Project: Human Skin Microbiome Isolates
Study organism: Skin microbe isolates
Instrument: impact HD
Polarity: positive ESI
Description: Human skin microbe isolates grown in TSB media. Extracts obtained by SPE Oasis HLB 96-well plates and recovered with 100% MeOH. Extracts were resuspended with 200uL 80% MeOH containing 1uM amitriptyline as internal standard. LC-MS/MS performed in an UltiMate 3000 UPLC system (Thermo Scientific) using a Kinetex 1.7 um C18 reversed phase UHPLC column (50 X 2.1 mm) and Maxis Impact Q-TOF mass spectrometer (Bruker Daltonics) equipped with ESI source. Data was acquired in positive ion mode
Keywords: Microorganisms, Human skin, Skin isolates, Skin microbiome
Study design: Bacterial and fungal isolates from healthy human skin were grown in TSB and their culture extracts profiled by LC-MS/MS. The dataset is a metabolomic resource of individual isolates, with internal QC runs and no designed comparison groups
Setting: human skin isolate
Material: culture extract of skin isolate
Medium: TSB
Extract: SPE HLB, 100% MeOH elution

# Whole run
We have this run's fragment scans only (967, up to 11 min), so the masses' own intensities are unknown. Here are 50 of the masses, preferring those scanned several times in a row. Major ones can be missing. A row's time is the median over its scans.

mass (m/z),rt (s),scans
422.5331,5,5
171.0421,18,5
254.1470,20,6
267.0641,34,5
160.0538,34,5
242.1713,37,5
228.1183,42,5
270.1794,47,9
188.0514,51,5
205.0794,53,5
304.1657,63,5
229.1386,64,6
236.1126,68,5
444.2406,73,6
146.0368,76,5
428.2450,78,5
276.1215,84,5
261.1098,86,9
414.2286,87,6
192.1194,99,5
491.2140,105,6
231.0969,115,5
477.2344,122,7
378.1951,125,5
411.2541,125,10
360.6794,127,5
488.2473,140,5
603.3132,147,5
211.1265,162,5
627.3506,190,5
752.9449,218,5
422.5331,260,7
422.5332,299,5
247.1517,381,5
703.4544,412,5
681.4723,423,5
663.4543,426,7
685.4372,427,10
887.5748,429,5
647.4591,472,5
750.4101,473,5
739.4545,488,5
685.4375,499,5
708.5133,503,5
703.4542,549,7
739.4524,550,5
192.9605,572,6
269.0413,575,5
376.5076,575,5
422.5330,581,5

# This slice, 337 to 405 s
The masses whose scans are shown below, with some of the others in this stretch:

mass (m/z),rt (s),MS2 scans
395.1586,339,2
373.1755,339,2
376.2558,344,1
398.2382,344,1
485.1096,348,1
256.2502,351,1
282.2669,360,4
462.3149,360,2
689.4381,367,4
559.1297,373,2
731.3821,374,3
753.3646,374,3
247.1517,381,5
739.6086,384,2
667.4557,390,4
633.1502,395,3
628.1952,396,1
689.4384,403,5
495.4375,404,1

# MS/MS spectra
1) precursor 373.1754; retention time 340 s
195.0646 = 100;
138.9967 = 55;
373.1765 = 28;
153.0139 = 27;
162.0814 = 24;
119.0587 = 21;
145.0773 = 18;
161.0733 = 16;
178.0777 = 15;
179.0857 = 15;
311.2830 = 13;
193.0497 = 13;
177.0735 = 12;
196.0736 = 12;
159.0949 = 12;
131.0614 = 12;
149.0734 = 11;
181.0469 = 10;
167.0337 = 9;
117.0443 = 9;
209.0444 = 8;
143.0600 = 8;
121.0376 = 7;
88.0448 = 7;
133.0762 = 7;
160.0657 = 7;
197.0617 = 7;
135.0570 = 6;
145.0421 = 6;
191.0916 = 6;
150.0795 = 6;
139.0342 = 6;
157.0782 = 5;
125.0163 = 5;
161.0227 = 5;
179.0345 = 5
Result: Tentative composition C20H25N2O5+. This ion alone may not settle the call.

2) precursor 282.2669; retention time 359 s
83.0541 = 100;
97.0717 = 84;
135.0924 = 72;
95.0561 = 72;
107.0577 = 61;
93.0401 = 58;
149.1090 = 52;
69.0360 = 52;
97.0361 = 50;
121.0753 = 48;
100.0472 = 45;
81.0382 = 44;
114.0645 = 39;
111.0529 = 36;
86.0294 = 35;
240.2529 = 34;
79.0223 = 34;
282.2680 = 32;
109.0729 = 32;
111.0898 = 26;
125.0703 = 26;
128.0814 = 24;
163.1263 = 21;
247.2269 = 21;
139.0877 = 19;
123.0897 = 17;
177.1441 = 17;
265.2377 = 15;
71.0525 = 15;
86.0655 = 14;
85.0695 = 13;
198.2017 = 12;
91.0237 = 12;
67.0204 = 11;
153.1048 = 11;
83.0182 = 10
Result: No confident match or formula.

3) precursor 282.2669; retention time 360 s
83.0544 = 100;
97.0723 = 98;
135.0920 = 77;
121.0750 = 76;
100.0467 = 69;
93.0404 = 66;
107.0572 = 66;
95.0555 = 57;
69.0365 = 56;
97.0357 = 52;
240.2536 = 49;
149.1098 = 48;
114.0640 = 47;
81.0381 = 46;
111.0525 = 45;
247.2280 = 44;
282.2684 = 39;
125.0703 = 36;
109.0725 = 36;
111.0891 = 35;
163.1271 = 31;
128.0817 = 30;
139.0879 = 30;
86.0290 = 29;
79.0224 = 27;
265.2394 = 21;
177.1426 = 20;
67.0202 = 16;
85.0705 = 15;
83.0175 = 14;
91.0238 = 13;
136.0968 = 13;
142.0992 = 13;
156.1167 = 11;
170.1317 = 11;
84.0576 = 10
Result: Precursor loses NH3 to 265.2394.

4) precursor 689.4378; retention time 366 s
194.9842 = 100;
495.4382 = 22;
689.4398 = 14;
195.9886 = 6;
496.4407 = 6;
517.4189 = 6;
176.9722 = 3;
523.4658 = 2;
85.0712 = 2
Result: Tentative composition C34H67NaO10P+.
Peaks: 495.4382 C29H60NaO4+ | 689.4398 precursor

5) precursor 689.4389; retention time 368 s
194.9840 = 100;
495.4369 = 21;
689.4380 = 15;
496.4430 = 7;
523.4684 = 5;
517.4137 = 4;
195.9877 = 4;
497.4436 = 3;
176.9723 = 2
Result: Tentative composition C34H67NaO10P+.
Peaks: 495.4369 C29H60NaO4+ | 523.4684 C31H64NaO4+ | 689.4380 precursor

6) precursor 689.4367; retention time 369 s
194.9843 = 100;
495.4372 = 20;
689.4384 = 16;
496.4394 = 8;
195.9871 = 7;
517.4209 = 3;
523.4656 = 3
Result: Tentative composition C34H67NaO10P+.
Peaks: 495.4372 C29H60NaO4+ | 689.4384 precursor

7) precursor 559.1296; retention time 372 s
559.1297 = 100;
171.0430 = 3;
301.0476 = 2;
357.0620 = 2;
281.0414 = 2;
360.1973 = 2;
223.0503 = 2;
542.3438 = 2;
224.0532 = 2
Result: Tentative composition C26H25ClN6NaO3S+. This scan alone may not settle the call.
Ranked candidates for C26H25ClN6O3S [M+Na]+: 8% N#CCCN(C1CCCC1)S(=O)(=O)c1ccc(Nc2ncc3c(n2)-c2ccc(Cl)cc2NC(=O)C3)cc1 | 3% [C-]#[N+]CCN(C1CCCC1)S(=O)(=O)c1ccc(Nc2ncc3c(n2)-c2ccc(Cl)cc2NC(=O)C3)cc1 | 89% something else
Peaks: 224.0532 C14H10NS+ | 357.0620 C17H11ClN6Na+ | 559.1297 precursor

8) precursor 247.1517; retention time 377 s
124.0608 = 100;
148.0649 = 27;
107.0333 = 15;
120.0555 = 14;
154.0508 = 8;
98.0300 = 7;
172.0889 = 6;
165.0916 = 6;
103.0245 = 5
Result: Fragments with one fitting formula: 107.0333 C3H7O4+.

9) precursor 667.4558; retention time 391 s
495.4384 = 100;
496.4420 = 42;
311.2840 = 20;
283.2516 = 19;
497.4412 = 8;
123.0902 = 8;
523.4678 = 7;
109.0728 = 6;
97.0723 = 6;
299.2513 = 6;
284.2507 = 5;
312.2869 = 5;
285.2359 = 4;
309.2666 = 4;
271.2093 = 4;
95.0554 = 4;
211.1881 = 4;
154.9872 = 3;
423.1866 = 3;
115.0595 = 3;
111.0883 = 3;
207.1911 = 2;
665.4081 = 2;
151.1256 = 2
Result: Composition C34H68O10P+; not identified further.

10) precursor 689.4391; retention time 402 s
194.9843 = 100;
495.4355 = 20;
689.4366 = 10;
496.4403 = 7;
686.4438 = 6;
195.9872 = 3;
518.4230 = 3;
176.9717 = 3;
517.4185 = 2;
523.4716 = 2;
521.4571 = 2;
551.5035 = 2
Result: Tentative composition C34H67NaO10P+.

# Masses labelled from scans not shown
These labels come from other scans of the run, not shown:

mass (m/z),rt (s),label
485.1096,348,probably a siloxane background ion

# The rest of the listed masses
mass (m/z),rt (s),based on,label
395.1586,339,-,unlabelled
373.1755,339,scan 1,tentatively C20H25N2O5+
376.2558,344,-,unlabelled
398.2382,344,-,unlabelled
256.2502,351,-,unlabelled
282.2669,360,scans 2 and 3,unlabelled
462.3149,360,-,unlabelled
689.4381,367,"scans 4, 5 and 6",tentatively C34H67NaO10P+
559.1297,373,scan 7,tentatively C26H25ClN6NaO3S+
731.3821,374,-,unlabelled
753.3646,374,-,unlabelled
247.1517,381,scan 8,unlabelled
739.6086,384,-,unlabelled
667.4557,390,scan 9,probably C34H68O10P+
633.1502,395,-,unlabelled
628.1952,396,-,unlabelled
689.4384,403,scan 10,tentatively C34H67NaO10P+
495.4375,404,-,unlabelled